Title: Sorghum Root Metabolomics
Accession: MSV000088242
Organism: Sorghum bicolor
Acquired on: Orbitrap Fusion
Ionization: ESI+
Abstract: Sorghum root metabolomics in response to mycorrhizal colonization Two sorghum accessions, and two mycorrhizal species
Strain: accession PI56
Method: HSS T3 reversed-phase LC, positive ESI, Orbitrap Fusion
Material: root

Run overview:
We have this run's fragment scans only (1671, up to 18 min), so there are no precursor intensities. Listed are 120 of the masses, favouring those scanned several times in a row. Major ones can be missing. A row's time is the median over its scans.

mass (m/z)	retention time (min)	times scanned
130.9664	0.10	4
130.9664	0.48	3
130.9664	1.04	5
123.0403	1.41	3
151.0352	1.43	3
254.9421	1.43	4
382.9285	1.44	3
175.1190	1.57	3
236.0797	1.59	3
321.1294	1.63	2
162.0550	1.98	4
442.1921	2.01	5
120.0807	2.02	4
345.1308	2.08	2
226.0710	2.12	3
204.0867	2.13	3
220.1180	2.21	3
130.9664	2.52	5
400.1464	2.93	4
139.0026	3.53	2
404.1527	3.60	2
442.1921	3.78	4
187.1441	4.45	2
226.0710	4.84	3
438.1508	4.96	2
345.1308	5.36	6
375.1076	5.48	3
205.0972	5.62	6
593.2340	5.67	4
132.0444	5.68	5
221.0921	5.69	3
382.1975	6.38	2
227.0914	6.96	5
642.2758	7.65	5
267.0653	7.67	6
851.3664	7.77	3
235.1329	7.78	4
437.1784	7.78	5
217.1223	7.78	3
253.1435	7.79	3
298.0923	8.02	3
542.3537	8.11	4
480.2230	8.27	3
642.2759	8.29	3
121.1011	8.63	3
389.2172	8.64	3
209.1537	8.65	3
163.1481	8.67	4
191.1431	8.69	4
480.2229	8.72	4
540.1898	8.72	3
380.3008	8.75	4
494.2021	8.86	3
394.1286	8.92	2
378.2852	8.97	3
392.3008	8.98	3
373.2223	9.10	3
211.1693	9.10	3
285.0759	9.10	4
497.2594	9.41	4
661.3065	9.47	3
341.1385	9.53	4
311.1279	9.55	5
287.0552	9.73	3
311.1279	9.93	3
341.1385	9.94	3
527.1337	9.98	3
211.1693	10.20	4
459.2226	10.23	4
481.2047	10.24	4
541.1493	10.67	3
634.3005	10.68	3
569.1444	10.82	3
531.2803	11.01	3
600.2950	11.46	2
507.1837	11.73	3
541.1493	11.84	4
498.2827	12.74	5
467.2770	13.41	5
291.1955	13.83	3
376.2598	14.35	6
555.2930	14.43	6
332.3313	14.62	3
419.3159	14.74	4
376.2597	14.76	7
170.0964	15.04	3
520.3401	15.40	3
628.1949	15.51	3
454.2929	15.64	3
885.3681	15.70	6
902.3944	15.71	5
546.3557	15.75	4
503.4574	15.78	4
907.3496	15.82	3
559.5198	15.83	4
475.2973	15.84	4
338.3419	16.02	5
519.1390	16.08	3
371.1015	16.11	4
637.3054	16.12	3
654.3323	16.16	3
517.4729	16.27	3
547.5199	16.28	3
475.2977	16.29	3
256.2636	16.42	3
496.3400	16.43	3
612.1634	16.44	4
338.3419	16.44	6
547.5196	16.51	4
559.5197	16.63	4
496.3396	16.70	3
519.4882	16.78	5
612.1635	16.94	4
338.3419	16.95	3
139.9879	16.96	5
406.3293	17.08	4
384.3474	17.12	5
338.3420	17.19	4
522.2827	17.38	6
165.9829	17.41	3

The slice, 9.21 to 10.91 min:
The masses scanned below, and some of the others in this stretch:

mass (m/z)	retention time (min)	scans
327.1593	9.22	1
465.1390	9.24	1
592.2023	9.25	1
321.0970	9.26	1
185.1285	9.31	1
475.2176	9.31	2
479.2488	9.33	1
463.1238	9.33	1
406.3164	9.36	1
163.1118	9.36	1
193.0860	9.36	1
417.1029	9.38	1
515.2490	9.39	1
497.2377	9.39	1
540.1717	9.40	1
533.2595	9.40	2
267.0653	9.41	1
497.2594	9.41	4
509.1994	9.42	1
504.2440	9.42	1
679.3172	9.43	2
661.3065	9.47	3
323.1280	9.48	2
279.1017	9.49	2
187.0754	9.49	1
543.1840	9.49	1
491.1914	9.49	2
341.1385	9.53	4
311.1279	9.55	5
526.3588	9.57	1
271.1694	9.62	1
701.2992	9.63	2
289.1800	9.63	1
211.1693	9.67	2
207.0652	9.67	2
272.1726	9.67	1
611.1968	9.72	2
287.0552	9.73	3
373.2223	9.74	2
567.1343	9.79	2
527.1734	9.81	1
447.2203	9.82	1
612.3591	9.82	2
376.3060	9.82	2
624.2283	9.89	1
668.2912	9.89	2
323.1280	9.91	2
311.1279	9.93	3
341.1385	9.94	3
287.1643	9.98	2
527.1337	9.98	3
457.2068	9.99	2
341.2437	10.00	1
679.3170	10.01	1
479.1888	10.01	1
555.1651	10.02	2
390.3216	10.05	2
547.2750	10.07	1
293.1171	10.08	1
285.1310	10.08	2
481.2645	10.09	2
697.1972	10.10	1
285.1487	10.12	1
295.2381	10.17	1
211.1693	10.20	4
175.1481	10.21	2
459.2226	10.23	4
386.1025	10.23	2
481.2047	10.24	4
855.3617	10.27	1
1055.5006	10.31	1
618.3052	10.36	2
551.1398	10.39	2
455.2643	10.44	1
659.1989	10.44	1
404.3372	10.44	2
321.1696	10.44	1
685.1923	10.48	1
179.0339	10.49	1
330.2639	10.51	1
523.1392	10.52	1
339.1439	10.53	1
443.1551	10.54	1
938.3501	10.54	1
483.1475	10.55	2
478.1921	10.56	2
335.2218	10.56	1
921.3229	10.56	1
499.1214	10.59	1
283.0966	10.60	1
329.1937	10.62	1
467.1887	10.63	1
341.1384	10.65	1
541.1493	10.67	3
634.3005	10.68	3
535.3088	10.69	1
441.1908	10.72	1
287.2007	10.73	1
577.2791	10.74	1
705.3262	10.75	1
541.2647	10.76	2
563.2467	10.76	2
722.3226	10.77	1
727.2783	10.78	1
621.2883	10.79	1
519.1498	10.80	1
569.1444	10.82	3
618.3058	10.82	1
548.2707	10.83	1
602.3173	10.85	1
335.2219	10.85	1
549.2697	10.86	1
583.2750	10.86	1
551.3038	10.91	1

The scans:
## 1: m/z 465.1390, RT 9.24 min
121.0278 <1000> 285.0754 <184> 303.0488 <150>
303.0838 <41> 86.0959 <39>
C22H25O11+; most likely C22H24O11 as [M+H]+. No structure assigned.

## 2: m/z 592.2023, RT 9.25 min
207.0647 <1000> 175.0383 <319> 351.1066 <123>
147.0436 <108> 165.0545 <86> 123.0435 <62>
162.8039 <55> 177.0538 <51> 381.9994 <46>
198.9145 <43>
Ion formula C28H34NO13+; adduct and structure open.
Ranked candidates for C28H30O13 [M+NH4]+: COC(=O)C1(O)CC(O)C(OC(=O)C=Cc2cc(OC)c(O)c(OC)c2)C(OC(=O)C=Cc2ccc(O)c(O)c2)C1, p=0.07 | COC(=O)C1(O)CC(O)C(OC(=O)C=Cc2ccc(O)c(O)c2)C(OC(=O)C=Cc2cc(OC)c(O)c(OC)c2)C1, p=0.04 | COC(=O)C1(O)CC(OC(=O)C=Cc2ccc(O)c(O)c2)C(O)C(OC(=O)C=Cc2cc(OC)c(O)c(OC)c2)C1, p=0.03 | other, p=0.86

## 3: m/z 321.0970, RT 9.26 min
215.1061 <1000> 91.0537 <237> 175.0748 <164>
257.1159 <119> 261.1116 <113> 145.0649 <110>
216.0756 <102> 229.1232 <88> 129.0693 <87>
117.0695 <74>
Ion formula probably C16H17O7+.

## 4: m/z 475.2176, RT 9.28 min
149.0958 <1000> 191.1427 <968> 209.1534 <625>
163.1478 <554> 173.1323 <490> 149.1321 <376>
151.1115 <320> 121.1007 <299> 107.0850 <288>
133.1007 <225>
Ion formula C22H35O11+; adduct and structure open.

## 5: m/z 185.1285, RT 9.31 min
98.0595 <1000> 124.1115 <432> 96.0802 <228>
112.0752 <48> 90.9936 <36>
Ion formula C9H17N2O2+; adduct and structure open.

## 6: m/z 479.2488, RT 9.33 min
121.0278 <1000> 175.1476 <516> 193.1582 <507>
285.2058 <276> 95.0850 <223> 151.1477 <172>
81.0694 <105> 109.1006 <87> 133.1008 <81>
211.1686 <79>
Ion formula C22H39O11+; adduct and structure open. Another ion of the same compound would help confirm this.

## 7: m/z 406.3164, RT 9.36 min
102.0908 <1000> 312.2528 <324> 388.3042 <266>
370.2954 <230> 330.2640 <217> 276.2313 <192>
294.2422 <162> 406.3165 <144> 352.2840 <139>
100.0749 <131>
C21H44NO6+; most likely C21H43NO6 as [M+H]+. No structure assigned.

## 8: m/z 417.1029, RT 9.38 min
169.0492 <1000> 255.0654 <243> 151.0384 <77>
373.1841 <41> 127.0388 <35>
C17H21O12+; most likely C17H20O12 as [M+H]+. No structure assigned.

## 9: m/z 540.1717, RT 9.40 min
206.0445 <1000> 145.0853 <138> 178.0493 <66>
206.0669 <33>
Ion formula probably C24H30NO13+.

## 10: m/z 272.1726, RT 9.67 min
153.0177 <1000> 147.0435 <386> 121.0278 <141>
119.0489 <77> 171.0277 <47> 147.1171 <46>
Ion formula C18H23O2+; adduct and structure open. What was isolated is the M+1 isotope of that ion.

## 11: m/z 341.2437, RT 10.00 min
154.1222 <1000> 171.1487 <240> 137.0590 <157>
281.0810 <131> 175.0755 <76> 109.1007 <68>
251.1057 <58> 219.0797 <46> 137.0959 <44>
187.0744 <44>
C18H33N2O4+; most likely C18H32N2O4 as [M+H]+. No structure assigned.

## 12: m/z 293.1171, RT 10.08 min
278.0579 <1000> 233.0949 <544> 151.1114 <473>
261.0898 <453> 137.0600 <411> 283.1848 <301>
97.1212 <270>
Losses from the precursor: CH4O to 261.0898, C2H4O2 to 233.0949. Ion formula C19H17O3+; adduct and structure open. This scan alone may not settle the call.

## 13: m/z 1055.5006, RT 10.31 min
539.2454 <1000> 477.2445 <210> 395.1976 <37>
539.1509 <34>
Ion formula probably C50H80NaO22+. Another ion of the same compound would help confirm this. Some main peaks are unassigned, so the spectrum may be mixed.

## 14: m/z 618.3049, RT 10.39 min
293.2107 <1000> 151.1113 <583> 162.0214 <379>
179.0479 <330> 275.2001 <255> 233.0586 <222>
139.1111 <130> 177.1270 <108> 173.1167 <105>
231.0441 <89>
C28H48N3O10S+; most likely C28H47N3O10S as [M+H]+. No structure assigned.
Ranked candidates for C28H47N3O10S [M+H]+: CCCCCC(=O)C=CC(SCC(NC(=O)CCC(N)C(=O)O)C(=O)NCC(=O)O)C(O)CCCCCCCC(=O)O (in silico), p=0.13 | CCCCCC(=O)CC(SCC(NC(=O)CCC(N)C(=O)O)C(=O)NCC(=O)O)C1OC1CCCCCCCC(=O)O (in silico), p=0.03 | other, p=0.84

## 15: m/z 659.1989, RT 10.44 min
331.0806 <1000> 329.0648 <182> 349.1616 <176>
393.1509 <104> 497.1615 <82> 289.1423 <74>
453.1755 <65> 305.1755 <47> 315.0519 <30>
Formula candidates: C33H31N4O11+ 0.11.

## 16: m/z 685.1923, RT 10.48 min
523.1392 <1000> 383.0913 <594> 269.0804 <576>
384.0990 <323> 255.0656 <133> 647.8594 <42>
Formula candidates: C35H35ClN2NaO9+ 0.10.

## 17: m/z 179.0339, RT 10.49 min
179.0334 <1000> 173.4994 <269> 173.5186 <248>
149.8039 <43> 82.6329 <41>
Ion formula C9H7O4+; adduct and structure open. This scan alone may not settle the call.

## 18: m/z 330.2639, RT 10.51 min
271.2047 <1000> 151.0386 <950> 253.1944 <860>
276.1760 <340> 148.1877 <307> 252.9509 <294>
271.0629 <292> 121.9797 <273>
Ion formula probably C18H36NO4+. Some main peaks are unassigned, so the spectrum may be mixed.

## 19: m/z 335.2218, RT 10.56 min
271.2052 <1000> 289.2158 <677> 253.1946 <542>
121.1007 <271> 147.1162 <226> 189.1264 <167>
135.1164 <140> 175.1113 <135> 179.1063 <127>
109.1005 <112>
C20H31O4+; most likely C20H30O4 as [M+H]+. No structure assigned.
Ranked candidates for C20H30O4 [M+H]+: C=CC1(C)CC(O)C2(CCC3C(C)(C(=O)O)CCCC3(C)C2=O)C1, p=0.11 | 8alpha-8-Hydroxy-12-oxo-13-abieten-18-oic acid, CC(C)C1=CC2(O)CCC3C(C)(C(=O)O)CCCC3(C)C2CC1=O, p=0.05 | CC1C(=O)C23CCC4C(C)(C(=O)O)CCCC4(C)C2(O)CCC1C3, p=0.04 | other, p=0.80

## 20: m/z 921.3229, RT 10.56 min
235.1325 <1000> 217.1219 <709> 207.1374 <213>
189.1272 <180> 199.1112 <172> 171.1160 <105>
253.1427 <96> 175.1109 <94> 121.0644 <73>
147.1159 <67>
Ion formula probably C40H57O24+. Another ion of the same compound would help confirm this.

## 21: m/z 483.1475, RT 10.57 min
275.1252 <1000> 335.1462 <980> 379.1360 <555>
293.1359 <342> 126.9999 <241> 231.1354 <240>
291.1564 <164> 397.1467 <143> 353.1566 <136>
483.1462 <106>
C20H28NaO12+; most likely C20H28O12 as [M+Na]+. No structure assigned.

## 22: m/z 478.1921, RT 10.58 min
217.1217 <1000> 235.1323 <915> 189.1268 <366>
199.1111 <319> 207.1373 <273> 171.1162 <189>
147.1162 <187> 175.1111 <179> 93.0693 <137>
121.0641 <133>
Comes out with scan 21, and together they fit one molecule, C20H28O12, as [M+Na]+ there and [M+NH4]+ here. That would make the ion C20H32NO12+.

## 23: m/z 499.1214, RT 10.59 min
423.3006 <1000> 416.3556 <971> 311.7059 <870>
Appears at about the same time as scan 21, and together they fit one molecule, C20H28O12, as [M+Na]+ there and [M+K]+ here. That would make the ion C20H28KO12+.

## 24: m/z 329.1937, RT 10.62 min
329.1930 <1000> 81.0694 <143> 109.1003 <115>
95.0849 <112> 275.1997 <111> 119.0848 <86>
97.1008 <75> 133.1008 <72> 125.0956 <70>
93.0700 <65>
Small ions: 119.0848 C9H11+, 109.1003 C8H13+, 97.1008 C7H13+, 95.0849 C7H11+, 81.0694 C6H9+.

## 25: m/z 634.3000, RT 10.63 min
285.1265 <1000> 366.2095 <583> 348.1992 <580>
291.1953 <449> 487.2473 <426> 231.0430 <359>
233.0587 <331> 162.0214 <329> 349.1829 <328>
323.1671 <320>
Ion formula probably C28H48N3O11S+.

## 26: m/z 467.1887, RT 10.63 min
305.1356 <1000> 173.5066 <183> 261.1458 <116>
Ion formula probably C21H32NaO10+.

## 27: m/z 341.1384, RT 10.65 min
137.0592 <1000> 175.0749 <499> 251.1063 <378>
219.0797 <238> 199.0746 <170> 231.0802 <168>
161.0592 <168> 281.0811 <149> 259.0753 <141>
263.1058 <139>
Ion formula C20H21O5+; adduct and structure open.
Ranked candidates for C20H22O6 [M+H-H2O]+: Dehydrodiconiferyl alcohol, COc1cc(C2Oc3c(OC)cc(C=CCO)cc3C2CO)ccc1O, p=0.09 | COc1cc(C2Oc3cc(C=CCO)cc(OC)c3C2CO)ccc1O, p=0.03 | other, p=0.88

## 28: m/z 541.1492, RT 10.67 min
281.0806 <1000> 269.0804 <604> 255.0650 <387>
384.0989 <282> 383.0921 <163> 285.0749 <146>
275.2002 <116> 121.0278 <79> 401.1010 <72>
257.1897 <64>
Ion formula probably C31H25O9+. This scan alone may not settle the call.

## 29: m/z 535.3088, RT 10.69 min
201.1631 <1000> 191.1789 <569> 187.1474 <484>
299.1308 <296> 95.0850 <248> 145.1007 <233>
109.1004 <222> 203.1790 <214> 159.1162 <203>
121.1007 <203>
Small ions: 159.1162 C12H15+, 145.1007 C11H13+, 121.1007 C9H13+, 109.1004 C8H13+, 95.0850 C7H11+.

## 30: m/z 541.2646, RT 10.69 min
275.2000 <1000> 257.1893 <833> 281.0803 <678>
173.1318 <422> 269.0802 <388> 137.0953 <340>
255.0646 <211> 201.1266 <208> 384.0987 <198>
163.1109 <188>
Ion formula probably C27H41O11+.

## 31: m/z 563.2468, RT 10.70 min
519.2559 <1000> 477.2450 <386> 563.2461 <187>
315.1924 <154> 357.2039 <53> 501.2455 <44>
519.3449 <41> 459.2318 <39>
Losses from the precursor: C3H2O3 to 477.2450. C27H40NaO11+; most likely C27H40O11 as [M+Na]+. No structure assigned.

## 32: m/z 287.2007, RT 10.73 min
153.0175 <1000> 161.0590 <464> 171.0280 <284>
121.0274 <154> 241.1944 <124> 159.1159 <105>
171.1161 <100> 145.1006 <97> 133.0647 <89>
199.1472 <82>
Losses from the precursor: CH2O2 to 241.1944. Ion formula probably C19H27O2+. Some main peaks are unassigned, so the spectrum may be mixed.

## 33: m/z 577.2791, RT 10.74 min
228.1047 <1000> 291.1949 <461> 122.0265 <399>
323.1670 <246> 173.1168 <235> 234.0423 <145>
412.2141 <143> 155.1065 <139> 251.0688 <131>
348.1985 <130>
Small ions: 173.1168 C9H17O3+.

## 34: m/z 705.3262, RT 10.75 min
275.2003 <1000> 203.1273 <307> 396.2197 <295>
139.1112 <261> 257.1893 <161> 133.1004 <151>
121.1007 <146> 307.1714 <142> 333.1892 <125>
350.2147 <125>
Small ions: 139.1112 C9H15O+, 133.1004 C10H13+, 121.1007 C9H13+.

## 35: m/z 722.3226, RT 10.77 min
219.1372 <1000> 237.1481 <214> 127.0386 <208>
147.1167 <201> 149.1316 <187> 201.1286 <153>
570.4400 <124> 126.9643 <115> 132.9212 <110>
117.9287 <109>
Small ions: 149.1316 C11H17+, 127.0386 C6H7O3+.

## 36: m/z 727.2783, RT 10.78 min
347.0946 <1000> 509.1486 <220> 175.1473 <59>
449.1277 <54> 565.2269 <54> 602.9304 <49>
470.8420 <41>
Ion formula probably C32H48NaO17+.

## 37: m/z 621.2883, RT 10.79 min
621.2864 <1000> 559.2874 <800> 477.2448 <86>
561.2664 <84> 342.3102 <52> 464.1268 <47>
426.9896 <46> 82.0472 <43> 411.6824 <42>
C30H46NaO12+; most likely C30H46O12 as [M+Na]+. No structure assigned.

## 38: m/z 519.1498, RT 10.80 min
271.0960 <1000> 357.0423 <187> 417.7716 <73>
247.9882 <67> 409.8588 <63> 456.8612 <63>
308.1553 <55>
[M+H]+ of C25H26O12; a weak lead is 6'-Malonyl-3-Glu Medicarpin (NMR), COc1ccc2c(c1)OC1c3ccc(OC4OC(COC(=O)CC(=O)O)C(O)C(O)C4O)cc3OCC21 or something close to it.
Ranked candidates for C25H26O12 [M+H]+: 6'-Malonyl-3-Glu Medicarpin (NMR), COc1ccc2c(c1)OC1c3ccc(OC4OC(COC(=O)CC(=O)O)C(O)C(O)C4O)cc3OCC21, p=0.32 | other, p=0.68

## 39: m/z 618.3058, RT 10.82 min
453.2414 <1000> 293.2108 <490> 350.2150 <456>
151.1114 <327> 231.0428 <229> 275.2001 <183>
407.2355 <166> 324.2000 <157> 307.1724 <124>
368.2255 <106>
C28H48N3O10S+; most likely C28H47N3O10S as [M+H]+. No structure assigned.

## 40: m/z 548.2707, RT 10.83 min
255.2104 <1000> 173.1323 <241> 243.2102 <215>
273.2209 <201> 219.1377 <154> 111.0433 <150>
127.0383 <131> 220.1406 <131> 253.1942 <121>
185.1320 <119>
C25H42NO12+; most likely C25H38O12 as [M+NH4]+. No structure assigned. This scan alone may not settle the call.

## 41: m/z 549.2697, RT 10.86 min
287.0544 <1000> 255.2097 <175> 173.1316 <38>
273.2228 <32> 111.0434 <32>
Ion formula probably C29H41O10+. This scan alone may not settle the call.

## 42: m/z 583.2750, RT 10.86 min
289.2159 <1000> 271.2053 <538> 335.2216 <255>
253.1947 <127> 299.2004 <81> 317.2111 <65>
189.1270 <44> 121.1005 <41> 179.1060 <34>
C29H43O12+; most likely C29H42O12 as [M+H]+. No structure assigned.

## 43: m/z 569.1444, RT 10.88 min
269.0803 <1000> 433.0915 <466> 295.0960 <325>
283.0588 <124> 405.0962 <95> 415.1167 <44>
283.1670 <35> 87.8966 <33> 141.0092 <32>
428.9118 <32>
Ion formula probably C32H25O10+.

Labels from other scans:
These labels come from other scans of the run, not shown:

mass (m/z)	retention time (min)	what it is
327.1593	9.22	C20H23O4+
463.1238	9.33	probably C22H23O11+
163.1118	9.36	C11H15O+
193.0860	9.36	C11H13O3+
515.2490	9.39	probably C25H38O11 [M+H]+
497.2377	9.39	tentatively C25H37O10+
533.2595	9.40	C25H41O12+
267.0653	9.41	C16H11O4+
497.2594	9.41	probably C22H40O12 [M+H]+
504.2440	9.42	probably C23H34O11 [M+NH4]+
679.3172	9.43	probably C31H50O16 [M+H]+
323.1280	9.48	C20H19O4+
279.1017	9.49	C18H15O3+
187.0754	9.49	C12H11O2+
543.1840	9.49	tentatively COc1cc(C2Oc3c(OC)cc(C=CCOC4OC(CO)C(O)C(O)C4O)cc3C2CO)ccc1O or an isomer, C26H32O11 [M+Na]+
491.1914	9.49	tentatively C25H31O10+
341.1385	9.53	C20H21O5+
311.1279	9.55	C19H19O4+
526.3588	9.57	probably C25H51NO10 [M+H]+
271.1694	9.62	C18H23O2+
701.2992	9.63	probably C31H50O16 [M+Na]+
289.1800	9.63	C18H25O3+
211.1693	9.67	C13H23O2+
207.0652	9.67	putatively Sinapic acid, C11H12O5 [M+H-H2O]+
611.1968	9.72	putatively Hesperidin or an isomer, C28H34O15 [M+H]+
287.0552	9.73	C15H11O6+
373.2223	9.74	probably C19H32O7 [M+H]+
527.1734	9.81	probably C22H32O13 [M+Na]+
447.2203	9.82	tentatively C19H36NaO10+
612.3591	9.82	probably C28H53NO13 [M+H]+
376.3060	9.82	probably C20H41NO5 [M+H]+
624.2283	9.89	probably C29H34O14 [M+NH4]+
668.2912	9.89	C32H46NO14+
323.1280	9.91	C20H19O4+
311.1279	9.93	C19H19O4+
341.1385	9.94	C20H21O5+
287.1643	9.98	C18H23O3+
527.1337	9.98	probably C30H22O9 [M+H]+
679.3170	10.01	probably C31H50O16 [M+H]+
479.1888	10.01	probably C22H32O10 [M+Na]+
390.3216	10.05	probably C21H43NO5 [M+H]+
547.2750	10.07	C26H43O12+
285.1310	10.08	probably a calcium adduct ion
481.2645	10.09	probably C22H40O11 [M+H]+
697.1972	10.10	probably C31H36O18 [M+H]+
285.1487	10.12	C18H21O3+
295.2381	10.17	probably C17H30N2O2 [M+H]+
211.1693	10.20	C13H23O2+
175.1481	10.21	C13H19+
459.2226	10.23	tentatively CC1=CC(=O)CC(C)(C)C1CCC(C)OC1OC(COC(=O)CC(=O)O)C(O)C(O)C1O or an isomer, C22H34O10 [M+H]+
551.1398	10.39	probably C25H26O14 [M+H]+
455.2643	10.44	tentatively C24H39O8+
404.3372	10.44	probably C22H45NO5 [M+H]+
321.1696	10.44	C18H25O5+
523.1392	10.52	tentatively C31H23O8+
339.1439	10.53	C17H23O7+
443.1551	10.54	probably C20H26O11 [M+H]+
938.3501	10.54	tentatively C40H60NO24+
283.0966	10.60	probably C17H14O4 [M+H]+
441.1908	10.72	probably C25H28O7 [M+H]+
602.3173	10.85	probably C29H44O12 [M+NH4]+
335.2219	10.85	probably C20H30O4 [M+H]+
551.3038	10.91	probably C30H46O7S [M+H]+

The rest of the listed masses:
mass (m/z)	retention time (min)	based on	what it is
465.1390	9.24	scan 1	probably C22H24O11 [M+H]+
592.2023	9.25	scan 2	C28H34NO13+
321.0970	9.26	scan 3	tentatively C16H17O7+
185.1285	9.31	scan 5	C9H17N2O2+
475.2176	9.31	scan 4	C22H35O11+
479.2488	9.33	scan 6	probably C22H39O11+
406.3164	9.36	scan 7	probably C21H43NO6 [M+H]+
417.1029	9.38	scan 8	probably C17H20O12 [M+H]+
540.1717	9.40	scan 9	tentatively C24H30NO13+
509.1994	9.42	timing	probably [M+Na]+ of the molecule that gives 504.2440 (C23H34O11)
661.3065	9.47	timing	probably [M+H-H2O]+ of the molecule that gives 679.3172 (C31H50O16)
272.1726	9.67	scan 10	perhaps an isotope peak of C18H23O2+
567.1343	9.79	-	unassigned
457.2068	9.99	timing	probably [M+H]+ of the molecule that gives 479.1888 (C22H32O10)
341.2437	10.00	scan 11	probably C18H32N2O4 [M+H]+
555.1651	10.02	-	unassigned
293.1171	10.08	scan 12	probably C19H17O3+
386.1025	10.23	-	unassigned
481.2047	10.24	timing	probably [M+Na]+ of the molecule that gives 459.2226 (C22H34O10)
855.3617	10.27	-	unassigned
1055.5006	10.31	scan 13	tentatively C50H80NaO22+ (the spectrum may be mixed)
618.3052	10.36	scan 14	probably C28H47N3O10S [M+H]+
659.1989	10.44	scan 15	unassigned
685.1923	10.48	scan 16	unassigned
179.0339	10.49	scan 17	probably C9H7O4+
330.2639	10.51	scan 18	tentatively C18H36NO4+ (the spectrum may be mixed)
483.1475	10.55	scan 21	probably C20H28O12 [M+Na]+
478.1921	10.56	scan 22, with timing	probably [M+NH4]+ of the molecule that gives 483.1475 (C20H28O12)
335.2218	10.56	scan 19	probably C20H30O4 [M+H]+
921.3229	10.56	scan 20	tentatively C40H57O24+
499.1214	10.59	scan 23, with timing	probably [M+K]+ of the molecule that gives 483.1475 (C20H28O12)
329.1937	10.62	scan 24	unassigned
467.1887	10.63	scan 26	tentatively C21H32NaO10+
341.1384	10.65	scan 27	C20H21O5+
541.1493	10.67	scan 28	tentatively C31H25O9+
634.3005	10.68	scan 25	tentatively C28H48N3O11S+
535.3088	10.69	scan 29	unassigned
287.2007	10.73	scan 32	tentatively C19H27O2+ (the spectrum may be mixed)
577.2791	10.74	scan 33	unassigned
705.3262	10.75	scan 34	unassigned
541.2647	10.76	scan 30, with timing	probably [M+H]+ of the molecule that gives 563.2467 (C27H40O11)
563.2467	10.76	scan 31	probably C27H40O11 [M+Na]+
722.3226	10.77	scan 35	unassigned
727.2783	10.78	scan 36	tentatively C32H48NaO17+
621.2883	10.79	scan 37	probably C30H46O12 [M+Na]+
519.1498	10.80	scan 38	tentatively 6'-Malonyl-3-Glu Medicarpin (NMR) or an isomer, C25H26O12 [M+H]+
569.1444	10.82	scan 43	tentatively C32H25O10+
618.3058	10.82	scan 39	probably C28H47N3O10S [M+H]+
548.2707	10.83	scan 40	probably C25H38O12 [M+NH4]+
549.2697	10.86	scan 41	tentatively C29H41O10+
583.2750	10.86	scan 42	probably C29H42O12 [M+H]+

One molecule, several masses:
- At 9.42 min, 2 masses probably come from one molecule, C23H34O11: 504.2440 [M+NH4]+ and 509.1994 [M+Na]+.
- At 9.43 min, 2 masses probably come from one molecule, C31H50O16: 679.3172 [M+H]+ and 661.3065 [M+H-H2O]+.
- At 10.01 min, 2 masses probably come from one molecule, C22H32O10: 479.1888 [M+Na]+ and 457.2068 [M+H]+.
- At 10.23 min, 2 masses probably come from one molecule, tentatively CC1=CC(=O)CC(C)(C)C1CCC(C)OC1OC(COC(=O)CC(=O)O)C(O)C(O)C1O or an isomer (C22H34O10): 459.2226 [M+H]+ and 481.2047 [M+Na]+.
- At 10.55 min, 3 masses probably come from one molecule, C20H28O12: 483.1475 [M+Na]+, 478.1921 [M+NH4]+ and 499.1214 [M+K]+.
- At 10.76 min, 2 masses probably come from one molecule, C27H40O11: 563.2467 [M+Na]+ and 541.2647 [M+H]+.